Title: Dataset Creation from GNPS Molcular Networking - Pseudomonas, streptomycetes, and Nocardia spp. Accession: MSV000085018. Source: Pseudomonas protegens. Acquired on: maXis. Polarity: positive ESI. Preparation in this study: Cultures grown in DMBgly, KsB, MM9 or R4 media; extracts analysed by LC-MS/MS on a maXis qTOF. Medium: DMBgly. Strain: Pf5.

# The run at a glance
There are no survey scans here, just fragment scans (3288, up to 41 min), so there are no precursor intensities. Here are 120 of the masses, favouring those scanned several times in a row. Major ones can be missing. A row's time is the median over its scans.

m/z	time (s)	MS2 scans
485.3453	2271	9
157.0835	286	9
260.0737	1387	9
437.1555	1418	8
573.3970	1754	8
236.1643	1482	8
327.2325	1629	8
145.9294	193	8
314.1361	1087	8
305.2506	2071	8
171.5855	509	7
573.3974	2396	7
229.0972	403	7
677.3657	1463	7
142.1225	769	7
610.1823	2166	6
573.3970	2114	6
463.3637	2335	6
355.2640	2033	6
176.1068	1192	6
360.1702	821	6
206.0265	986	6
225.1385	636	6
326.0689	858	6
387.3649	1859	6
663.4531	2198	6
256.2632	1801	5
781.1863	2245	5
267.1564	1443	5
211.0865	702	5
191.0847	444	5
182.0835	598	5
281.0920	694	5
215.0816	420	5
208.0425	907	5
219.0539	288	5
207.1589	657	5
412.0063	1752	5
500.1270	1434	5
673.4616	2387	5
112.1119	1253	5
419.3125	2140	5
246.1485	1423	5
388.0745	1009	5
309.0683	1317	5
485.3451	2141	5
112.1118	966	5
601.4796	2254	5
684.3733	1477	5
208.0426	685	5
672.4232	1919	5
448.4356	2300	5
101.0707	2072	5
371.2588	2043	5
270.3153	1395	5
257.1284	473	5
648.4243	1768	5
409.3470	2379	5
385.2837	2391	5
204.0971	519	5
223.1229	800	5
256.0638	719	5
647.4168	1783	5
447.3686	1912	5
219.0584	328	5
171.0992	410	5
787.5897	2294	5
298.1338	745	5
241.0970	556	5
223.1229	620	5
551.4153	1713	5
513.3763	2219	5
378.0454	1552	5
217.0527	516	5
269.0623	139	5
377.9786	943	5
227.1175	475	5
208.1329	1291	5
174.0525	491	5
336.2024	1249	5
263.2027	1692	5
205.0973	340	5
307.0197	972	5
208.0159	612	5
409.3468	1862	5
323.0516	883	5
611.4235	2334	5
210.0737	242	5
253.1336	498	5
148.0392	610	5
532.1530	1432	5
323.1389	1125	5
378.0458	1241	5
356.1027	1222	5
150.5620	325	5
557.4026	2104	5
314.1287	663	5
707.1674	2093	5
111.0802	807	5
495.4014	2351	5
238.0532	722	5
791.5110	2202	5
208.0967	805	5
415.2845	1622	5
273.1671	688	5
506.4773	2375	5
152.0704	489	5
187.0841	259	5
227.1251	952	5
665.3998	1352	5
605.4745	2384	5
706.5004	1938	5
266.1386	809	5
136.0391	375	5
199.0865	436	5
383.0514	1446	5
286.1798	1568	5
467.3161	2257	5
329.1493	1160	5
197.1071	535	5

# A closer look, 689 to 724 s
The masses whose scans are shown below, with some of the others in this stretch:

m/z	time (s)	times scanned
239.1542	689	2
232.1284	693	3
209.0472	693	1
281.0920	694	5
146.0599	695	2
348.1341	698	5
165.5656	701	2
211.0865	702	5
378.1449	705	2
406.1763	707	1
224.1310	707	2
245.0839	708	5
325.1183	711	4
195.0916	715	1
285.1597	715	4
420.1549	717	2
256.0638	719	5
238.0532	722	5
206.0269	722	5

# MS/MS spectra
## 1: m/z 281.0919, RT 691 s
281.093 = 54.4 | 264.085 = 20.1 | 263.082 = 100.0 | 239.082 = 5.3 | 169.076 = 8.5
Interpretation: Likely formula C16H12N2O3 ([M+H]+, ion C16H13N2O3+).
Assigned peaks:
  169.076: C11H9N2+ (loss of C5H4O3)
  239.082: C14H11N2O2+ (loss of C2H2O)
  263.082: C16H11N2O2+ (loss of H2O)
  281.093: precursor

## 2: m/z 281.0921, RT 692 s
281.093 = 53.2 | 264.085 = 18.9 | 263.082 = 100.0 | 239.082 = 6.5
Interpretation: Likely formula C16H12N2O3 ([M+H]+, ion C16H13N2O3+).
Assigned peaks:
  239.082: C14H11N2O2+ (loss of C2H2O)
  263.082: C16H11N2O2+ (loss of H2O)
  281.093: precursor

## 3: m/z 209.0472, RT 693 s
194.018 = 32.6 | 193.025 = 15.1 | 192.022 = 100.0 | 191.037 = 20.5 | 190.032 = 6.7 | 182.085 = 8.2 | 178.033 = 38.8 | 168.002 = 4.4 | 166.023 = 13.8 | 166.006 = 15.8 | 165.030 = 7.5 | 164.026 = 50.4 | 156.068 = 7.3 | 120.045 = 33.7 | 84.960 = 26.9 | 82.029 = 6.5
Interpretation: Likely formula C10H9ClN2O ([M+H]+, ion C10H10ClN2O+).
Assigned peaks:
  82.029: C4H4NO+ (loss of C6H6ClN)
  120.045: C7H6NO+ (loss of C3H4ClN)
  164.026: C9H7ClN+ (loss of CH3NO)
  166.006: C8H5ClNO+ (loss of C2H5N)
  191.037: C10H8ClN2+ (loss of H2O)
  192.022: C10H7ClNO+ (loss of NH3)

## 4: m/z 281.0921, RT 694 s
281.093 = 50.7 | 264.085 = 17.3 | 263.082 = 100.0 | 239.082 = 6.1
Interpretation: Likely formula C16H12N2O3 ([M+H]+, ion C16H13N2O3+).
Assigned peaks:
  239.082: C14H11N2O2+ (loss of C2H2O)
  263.082: C16H11N2O2+ (loss of H2O)
  281.093: precursor

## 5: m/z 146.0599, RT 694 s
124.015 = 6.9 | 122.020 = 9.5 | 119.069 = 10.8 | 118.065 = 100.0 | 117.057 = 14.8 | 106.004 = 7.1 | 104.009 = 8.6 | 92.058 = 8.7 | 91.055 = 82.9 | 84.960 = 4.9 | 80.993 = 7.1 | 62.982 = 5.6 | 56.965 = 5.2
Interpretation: Ion formula C9H8NO+; adduct and structure open. Likely class: Indoles and derivatives.
Assigned peaks:
  91.055: C7H7+ (loss of C2HNO)
  117.057: C8H7N+•
  118.065: C8H8N+ (loss of CO)

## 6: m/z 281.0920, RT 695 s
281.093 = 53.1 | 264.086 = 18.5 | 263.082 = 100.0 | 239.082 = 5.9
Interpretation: Likely formula C16H12N2O3 ([M+H]+, ion C16H13N2O3+).
Assigned peaks:
  239.082: C14H11N2O2+ (loss of C2H2O)
  263.082: C16H11N2O2+ (loss of H2O)
  281.093: precursor

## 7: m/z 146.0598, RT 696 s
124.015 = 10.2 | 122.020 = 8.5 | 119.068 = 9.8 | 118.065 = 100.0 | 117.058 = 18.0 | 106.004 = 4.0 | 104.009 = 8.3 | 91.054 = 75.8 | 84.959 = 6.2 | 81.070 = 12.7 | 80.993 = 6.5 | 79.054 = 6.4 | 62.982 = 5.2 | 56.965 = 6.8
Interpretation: Ion formula C9H8NO+; adduct and structure open. Likely class: Indoles and derivatives. This scan alone may not settle the call.
Assigned peaks:
  79.054: C6H7+ (loss of C3HNO)
  91.054: C7H7+ (loss of C2HNO)
  117.058: C8H7N+•
  118.065: C8H8N+ (loss of CO)

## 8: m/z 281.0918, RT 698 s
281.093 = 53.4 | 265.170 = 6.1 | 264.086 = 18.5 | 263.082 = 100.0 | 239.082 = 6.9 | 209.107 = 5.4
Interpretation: Likely formula C16H12N2O3 ([M+H]+, ion C16H13N2O3+).
Assigned peaks:
  209.107: C14H13N2+ (loss of C2O3)
  239.082: C14H11N2O2+ (loss of C2H2O)
  263.082: C16H11N2O2+ (loss of H2O)
  281.093: precursor

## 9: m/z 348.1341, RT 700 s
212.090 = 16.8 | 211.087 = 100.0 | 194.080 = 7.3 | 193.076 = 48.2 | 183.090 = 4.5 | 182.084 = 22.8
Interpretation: Ion formula probably C20H18N3O3+.
Assigned peaks:
  182.084: C12H10N2+•
  193.076: C13H9N2+ (loss of C7H9NO3)
  211.087: C13H11N2O+ (loss of C7H7NO2)

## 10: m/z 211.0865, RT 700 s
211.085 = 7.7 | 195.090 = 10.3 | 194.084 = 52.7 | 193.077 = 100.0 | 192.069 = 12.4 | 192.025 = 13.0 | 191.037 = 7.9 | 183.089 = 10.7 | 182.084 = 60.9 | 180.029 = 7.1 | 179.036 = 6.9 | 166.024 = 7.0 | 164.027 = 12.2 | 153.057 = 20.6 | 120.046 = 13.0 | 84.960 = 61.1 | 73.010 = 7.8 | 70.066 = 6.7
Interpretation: Likely formula C13H10N2O ([M+H]+, ion C13H11N2O+).
Assigned peaks:
  120.046: C7H6NO+ (loss of C6H5N)
  153.057: C11H7N+•
  182.084: C12H10N2+•
  192.069: C13H8N2+•
  193.077: C13H9N2+ (loss of H2O)
  194.084: C13H10N2+•
  211.085: precursor

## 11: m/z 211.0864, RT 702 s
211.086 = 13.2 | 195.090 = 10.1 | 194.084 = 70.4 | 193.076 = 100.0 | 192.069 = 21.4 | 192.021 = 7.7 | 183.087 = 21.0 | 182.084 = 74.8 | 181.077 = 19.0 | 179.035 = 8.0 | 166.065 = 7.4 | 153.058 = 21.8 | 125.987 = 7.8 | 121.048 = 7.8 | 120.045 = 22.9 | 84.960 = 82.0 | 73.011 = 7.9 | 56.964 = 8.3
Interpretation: Likely formula C13H10N2O ([M+H]+, ion C13H11N2O+).
Assigned peaks:
  120.045: C7H6NO+ (loss of C6H5N)
  153.058: C11H7N+•
  166.065: C12H8N+ (loss of CH3NO)
  181.077: C12H9N2+ (loss of CH2O)
  182.084: C12H10N2+•
  192.069: C13H8N2+•
  193.076: C13H9N2+ (loss of H2O)
  194.084: C13H10N2+•
  211.086: precursor

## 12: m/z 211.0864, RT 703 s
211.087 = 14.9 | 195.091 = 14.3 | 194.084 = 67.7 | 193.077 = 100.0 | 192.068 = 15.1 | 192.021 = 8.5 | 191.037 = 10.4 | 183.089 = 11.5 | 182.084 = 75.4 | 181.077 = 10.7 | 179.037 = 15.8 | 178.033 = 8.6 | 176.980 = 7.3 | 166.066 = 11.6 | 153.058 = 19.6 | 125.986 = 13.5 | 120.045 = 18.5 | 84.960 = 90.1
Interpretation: Likely formula C13H10N2O ([M+H]+, ion C13H11N2O+).
Assigned peaks:
  120.045: C7H6NO+ (loss of C6H5N)
  153.058: C11H7N+•
  166.066: C12H8N+ (loss of CH3NO)
  181.077: C12H9N2+ (loss of CH2O)
  182.084: C12H10N2+•
  192.068: C13H8N2+•
  193.077: C13H9N2+ (loss of H2O)
  194.084: C13H10N2+•
  211.087: precursor

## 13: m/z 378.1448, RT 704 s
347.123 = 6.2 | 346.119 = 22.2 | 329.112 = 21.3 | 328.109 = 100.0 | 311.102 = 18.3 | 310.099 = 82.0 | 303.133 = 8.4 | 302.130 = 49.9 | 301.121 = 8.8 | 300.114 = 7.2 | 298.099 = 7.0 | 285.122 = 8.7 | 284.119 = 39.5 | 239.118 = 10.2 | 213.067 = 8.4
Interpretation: Neutral losses: CH4O to 346.119. Candidate ion formulas, none certain: C21H20N3O4+, score 0.21.

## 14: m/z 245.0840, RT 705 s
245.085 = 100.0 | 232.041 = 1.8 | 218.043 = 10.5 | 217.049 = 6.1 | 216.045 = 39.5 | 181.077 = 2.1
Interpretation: Likely formula C14H13ClN2 ([M+H]+, ion C14H14ClN2+). Likely class: Harmala alkaloids.
Ranked candidates for C14H13ClN2 [M+H]+:
  CCCc1nccc2c1[nH]c1ccc(Cl)cc12 (in silico) 19%
  3-chloro-1-propyl-9H-pyrido[3,4-b]indole, CCCc1nc(Cl)cc2c1[nH]c1ccccc12 7%
  something else 74%
Assigned peaks:
  181.077: C12H9N2+ (loss of C2H5Cl)
  216.045: C12H9ClN2+•
  245.085: precursor

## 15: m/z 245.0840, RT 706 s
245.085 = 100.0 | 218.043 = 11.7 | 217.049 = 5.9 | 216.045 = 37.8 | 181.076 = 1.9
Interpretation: Likely formula C14H13ClN2 ([M+H]+, ion C14H14ClN2+). Likely class: Harmala alkaloids.
Ranked candidates for C14H13ClN2 [M+H]+:
  CCCc1nccc2c1[nH]c1ccc(Cl)cc12 (in silico) 19%
  3-chloro-1-propyl-9H-pyrido[3,4-b]indole, CCCc1nc(Cl)cc2c1[nH]c1ccccc12 7%
  something else 74%
Assigned peaks:
  181.076: C12H9N2+ (loss of C2H5Cl)
  216.045: C12H9ClN2+•
  245.085: precursor

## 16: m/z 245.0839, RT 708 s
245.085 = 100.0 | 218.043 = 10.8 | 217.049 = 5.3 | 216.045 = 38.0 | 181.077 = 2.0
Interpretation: Likely formula C14H13ClN2 ([M+H]+, ion C14H14ClN2+). Likely class: Harmala alkaloids.
Ranked candidates for C14H13ClN2 [M+H]+:
  CCCc1nccc2c1[nH]c1ccc(Cl)cc12 (in silico) 19%
  3-chloro-1-propyl-9H-pyrido[3,4-b]indole, CCCc1nc(Cl)cc2c1[nH]c1ccccc12 7%
  something else 74%
Assigned peaks:
  181.077: C12H9N2+ (loss of C2H5Cl)
  216.045: C12H9ClN2+•
  245.085: precursor

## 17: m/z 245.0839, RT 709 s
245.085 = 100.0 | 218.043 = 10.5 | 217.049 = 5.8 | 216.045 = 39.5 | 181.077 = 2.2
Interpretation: Likely formula C14H13ClN2 ([M+H]+, ion C14H14ClN2+). Likely class: Harmala alkaloids.
Ranked candidates for C14H13ClN2 [M+H]+:
  CCCc1nccc2c1[nH]c1ccc(Cl)cc12 (in silico) 19%
  3-chloro-1-propyl-9H-pyrido[3,4-b]indole, CCCc1nc(Cl)cc2c1[nH]c1ccccc12 7%
  something else 74%
Assigned peaks:
  181.077: C12H9N2+ (loss of C2H5Cl)
  216.045: C12H9ClN2+•
  245.085: precursor

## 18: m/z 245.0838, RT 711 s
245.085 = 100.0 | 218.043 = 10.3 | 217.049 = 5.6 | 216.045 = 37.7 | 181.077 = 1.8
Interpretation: Likely formula C14H13ClN2 ([M+H]+, ion C14H14ClN2+). Likely class: Harmala alkaloids.
Ranked candidates for C14H13ClN2 [M+H]+:
  CCCc1nccc2c1[nH]c1ccc(Cl)cc12 (in silico) 19%
  3-chloro-1-propyl-9H-pyrido[3,4-b]indole, CCCc1nc(Cl)cc2c1[nH]c1ccccc12 7%
  something else 74%
Assigned peaks:
  181.077: C12H9N2+ (loss of C2H5Cl)
  216.045: C12H9ClN2+•
  245.085: precursor

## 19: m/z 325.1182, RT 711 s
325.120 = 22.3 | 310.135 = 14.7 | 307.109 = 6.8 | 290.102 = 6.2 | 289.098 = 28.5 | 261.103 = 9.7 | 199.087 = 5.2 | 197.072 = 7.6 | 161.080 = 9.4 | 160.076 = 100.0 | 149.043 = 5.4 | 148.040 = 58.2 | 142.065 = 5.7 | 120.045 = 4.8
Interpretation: Likely formula C18H16N2O4 ([M+H]+, ion C18H17N2O4+).
Assigned peaks:
  120.045: C7H6NO+
  142.065: C10H8N+ (loss of C8H9NO4)
  148.040: C8H6NO2+ (loss of C10H11NO2)
  160.076: C10H10NO+ (loss of C8H7NO3)
  197.072: C12H9N2O+ (loss of C6H8O3)
  199.087: C12H11N2O+ (loss of C6H6O3)
  261.103: C17H13N2O+ (loss of CH2O2 + H2O)
  289.098: C18H13N2O2+ (loss of 2 H2O)
  307.109: C18H15N2O3+ (loss of H2O)
  325.120: precursor

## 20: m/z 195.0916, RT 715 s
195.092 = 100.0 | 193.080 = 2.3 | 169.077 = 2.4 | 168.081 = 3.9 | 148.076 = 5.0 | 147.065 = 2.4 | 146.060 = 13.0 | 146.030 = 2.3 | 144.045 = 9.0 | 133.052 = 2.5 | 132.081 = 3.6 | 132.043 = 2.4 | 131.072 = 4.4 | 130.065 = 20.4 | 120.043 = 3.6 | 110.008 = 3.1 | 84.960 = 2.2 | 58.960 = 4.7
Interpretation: Ion formula probably C13H11N2+.

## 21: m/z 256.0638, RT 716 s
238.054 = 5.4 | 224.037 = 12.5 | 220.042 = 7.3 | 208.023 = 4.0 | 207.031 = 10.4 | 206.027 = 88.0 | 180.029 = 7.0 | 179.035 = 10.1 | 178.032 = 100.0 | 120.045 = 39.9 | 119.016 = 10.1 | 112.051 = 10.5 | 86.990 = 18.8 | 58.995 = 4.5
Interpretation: Likely formula C11H13NO4S ([M+H]+, ion C11H14NO4S+).
Assigned peaks:
  58.995: C2H3S+ (loss of C9H11NO4)
  86.990: C3H3OS+ (loss of C8H11NO3)
  119.016: C4H7O2S+ (loss of C7H7NO2)
  120.045: C7H6NO+ (loss of C4H8O3S)
  178.032: C9H8NOS+ (loss of C2H6O3)
  180.029: C8H6NO4+ (loss of C3H8S)
  206.027: C10H8NO2S+
  220.042: C11H10NO2S+ (loss of 2 H2O)
  224.037: C10H10NO3S+ (loss of CH4O)
  238.054: C11H12NO3S+ (loss of H2O)

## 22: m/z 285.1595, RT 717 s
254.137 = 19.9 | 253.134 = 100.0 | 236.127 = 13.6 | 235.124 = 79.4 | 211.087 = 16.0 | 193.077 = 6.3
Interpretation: Likely formula C17H20N2O2 ([M+H]+, ion C17H21N2O2+).
Assigned peaks:
  211.087: C13H11N2O+ (loss of C4H10O)
  235.124: C16H15N2+
  253.134: C16H17N2O+ (loss of CH4O)

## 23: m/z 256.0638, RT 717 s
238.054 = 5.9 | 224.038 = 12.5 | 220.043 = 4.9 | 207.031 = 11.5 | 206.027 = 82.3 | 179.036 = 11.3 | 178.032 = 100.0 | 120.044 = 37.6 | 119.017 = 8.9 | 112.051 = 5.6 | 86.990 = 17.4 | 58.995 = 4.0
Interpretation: Likely formula C11H13NO4S ([M+H]+, ion C11H14NO4S+).
Assigned peaks:
  58.995: C2H3S+ (loss of C9H11NO4)
  86.990: C3H3OS+ (loss of C8H11NO3)
  119.017: C4H7O2S+ (loss of C7H7NO2)
  120.044: C7H6NO+ (loss of C4H8O3S)
  178.032: C9H8NOS+ (loss of C2H6O3)
  206.027: C10H8NO2S+
  220.043: C11H10NO2S+ (loss of 2 H2O)
  224.038: C10H10NO3S+ (loss of CH4O)
  238.054: C11H12NO3S+ (loss of H2O)

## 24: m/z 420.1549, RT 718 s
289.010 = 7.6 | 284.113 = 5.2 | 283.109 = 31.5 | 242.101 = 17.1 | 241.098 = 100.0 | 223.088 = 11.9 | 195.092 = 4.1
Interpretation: Ion formula probably C23H22N3O5+.
Assigned peaks:
  195.092: C13H11N2+
  223.088: C14H11N2O+ (loss of C9H11NO4)
  241.098: C14H13N2O2+ (loss of C9H9NO3)
  283.109: C16H15N2O3+ (loss of C7H7NO2)

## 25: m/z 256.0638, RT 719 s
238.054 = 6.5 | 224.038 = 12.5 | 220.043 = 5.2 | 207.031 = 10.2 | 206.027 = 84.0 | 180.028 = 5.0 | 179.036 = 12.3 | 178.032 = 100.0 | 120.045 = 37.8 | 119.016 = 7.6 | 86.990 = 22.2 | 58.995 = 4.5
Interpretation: Likely formula C11H13NO4S ([M+H]+, ion C11H14NO4S+).
Assigned peaks:
  58.995: C2H3S+ (loss of C9H11NO4)
  86.990: C3H3OS+ (loss of C8H11NO3)
  119.016: C4H7O2S+ (loss of C7H7NO2)
  120.045: C7H6NO+ (loss of C4H8O3S)
  178.032: C9H8NOS+ (loss of C2H6O3)
  180.028: C8H6NO4+ (loss of C3H8S)
  206.027: C10H8NO2S+
  220.043: C11H10NO2S+ (loss of 2 H2O)
  224.038: C10H10NO3S+ (loss of CH4O)
  238.054: C11H12NO3S+ (loss of H2O)

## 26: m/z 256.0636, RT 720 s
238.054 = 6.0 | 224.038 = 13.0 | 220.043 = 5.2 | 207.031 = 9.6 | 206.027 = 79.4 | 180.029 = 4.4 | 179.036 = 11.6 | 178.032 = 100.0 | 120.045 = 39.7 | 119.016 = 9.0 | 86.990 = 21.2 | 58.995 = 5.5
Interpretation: Likely formula C11H13NO4S ([M+H]+, ion C11H14NO4S+).
Assigned peaks:
  58.995: C2H3S+ (loss of C9H11NO4)
  86.990: C3H3OS+ (loss of C8H11NO3)
  119.016: C4H7O2S+ (loss of C7H7NO2)
  120.045: C7H6NO+ (loss of C4H8O3S)
  178.032: C9H8NOS+ (loss of C2H6O3)
  180.029: C8H6NO4+ (loss of C3H8S)
  206.027: C10H8NO2S+
  220.043: C11H10NO2S+ (loss of 2 H2O)
  224.038: C10H10NO3S+ (loss of CH4O)
  238.054: C11H12NO3S+ (loss of H2O)

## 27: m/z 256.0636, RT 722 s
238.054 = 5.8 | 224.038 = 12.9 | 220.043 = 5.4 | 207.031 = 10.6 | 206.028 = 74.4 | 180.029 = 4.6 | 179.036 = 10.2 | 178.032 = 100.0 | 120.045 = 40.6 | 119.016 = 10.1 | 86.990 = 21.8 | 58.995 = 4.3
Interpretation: Likely formula C11H13NO4S ([M+H]+, ion C11H14NO4S+).
Assigned peaks:
  58.995: C2H3S+ (loss of C9H11NO4)
  86.990: C3H3OS+ (loss of C8H11NO3)
  119.016: C4H7O2S+ (loss of C7H7NO2)
  120.045: C7H6NO+ (loss of C4H8O3S)
  178.032: C9H8NOS+ (loss of C2H6O3)
  180.029: C8H6NO4+ (loss of C3H8S)
  206.028: C10H8NO2S+
  220.043: C11H10NO2S+ (loss of 2 H2O)
  224.038: C10H10NO3S+ (loss of CH4O)
  238.054: C11H12NO3S+ (loss of H2O)

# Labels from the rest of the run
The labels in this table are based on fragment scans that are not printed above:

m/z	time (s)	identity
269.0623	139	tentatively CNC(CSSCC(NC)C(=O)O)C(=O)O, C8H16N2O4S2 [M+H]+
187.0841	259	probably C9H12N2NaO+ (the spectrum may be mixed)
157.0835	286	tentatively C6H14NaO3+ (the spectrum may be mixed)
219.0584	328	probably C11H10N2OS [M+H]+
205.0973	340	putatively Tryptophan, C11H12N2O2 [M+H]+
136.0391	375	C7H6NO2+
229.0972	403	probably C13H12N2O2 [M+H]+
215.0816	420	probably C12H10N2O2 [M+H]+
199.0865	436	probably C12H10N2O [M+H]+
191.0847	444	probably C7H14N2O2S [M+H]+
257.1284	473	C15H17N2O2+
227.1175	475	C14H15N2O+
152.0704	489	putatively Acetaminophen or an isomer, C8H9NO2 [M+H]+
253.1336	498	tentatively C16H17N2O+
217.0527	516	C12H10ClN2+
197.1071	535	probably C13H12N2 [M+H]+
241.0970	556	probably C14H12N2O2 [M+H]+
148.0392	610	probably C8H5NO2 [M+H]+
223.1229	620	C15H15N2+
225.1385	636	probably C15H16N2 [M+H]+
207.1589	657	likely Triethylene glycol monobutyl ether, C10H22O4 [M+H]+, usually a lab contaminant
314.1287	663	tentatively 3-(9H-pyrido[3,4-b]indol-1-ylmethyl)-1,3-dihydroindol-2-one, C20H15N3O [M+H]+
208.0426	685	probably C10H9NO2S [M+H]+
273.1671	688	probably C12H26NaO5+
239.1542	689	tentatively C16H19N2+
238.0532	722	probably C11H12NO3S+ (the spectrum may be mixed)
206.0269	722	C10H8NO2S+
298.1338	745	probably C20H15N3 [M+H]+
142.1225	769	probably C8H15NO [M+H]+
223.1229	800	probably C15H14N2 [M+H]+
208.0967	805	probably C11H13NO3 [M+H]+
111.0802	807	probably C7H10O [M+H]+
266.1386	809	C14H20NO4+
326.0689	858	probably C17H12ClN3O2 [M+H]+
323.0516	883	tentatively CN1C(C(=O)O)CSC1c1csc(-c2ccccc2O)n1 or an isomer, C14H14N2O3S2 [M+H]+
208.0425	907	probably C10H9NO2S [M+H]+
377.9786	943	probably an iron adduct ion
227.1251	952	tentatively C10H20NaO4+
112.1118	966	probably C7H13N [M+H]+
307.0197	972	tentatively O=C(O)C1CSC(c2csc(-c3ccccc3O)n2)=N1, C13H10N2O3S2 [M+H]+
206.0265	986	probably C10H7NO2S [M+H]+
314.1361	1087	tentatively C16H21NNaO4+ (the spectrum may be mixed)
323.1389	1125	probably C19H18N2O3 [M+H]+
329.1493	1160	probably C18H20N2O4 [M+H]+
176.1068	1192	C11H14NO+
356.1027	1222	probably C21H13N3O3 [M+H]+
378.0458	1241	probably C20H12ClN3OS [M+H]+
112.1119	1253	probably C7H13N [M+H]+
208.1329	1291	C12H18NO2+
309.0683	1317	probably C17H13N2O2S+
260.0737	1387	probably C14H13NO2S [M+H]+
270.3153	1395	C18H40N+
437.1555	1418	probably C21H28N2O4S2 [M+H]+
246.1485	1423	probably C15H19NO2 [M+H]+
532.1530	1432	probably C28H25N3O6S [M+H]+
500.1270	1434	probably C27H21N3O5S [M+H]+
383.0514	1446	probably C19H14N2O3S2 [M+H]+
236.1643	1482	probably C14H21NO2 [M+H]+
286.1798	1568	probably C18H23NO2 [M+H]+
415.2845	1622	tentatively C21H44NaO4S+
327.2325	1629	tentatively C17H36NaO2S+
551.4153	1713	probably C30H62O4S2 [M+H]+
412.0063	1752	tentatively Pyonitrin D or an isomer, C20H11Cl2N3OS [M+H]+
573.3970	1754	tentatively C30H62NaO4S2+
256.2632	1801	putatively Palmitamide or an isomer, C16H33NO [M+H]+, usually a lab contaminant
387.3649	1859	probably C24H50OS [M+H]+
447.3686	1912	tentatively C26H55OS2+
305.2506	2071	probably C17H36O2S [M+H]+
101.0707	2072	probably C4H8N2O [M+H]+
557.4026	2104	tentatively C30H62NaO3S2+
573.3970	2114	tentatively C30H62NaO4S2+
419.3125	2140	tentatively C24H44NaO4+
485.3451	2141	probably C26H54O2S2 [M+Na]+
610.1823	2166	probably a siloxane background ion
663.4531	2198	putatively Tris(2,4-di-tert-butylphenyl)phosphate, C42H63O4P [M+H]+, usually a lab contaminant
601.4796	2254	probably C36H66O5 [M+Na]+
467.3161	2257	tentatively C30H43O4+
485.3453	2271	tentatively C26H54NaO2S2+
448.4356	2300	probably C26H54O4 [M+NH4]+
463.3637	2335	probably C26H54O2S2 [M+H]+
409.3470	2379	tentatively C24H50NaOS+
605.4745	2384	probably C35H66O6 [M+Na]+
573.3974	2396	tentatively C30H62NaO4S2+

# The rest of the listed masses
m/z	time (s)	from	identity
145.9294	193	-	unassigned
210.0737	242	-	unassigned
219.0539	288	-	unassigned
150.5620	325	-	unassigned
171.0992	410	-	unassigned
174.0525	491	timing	probably [M+Na]+ of the molecule that gives 152.0704 (putatively Acetaminophen or an isomer)
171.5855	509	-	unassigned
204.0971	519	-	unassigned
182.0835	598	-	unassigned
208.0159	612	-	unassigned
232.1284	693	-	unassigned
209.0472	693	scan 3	probably C10H9ClN2O [M+H]+
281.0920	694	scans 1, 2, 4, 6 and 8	probably C16H12N2O3 [M+H]+
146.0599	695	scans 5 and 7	C9H8NO+
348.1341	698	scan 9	tentatively C20H18N3O3+
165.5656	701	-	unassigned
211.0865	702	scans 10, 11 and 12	probably C13H10N2O [M+H]+
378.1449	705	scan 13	unassigned
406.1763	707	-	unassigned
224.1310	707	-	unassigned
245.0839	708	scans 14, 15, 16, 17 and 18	probably C14H13ClN2 [M+H]+
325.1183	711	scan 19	probably C18H16N2O4 [M+H]+
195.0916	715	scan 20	tentatively C13H11N2+
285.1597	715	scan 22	probably C17H20N2O2 [M+H]+
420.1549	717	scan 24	tentatively C23H22N3O5+
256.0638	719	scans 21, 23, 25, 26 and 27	probably C11H13NO4S [M+H]+
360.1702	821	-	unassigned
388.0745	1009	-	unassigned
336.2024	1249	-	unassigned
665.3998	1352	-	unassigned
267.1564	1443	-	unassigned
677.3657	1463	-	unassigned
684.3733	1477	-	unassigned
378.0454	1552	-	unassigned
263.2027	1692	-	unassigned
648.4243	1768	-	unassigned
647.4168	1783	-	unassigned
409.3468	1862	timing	probably [M+Na]+ of the molecule that gives 387.3649 (C24H50OS)
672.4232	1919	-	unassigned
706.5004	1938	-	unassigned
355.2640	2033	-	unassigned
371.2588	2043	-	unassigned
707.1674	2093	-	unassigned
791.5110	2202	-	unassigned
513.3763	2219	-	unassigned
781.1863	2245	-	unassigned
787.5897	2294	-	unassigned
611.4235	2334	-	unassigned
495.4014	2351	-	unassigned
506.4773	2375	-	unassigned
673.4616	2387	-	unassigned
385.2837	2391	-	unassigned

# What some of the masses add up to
- At 489 s, 2 masses probably come from one molecule, putatively Acetaminophen or an isomer (C8H9NO2): 152.0704 [M+H]+ and 174.0525 [M+Na]+.
- At 1859 s, 2 masses probably come from one molecule, C24H50OS: 387.3649 [M+H]+ and 409.3468 [M+Na]+.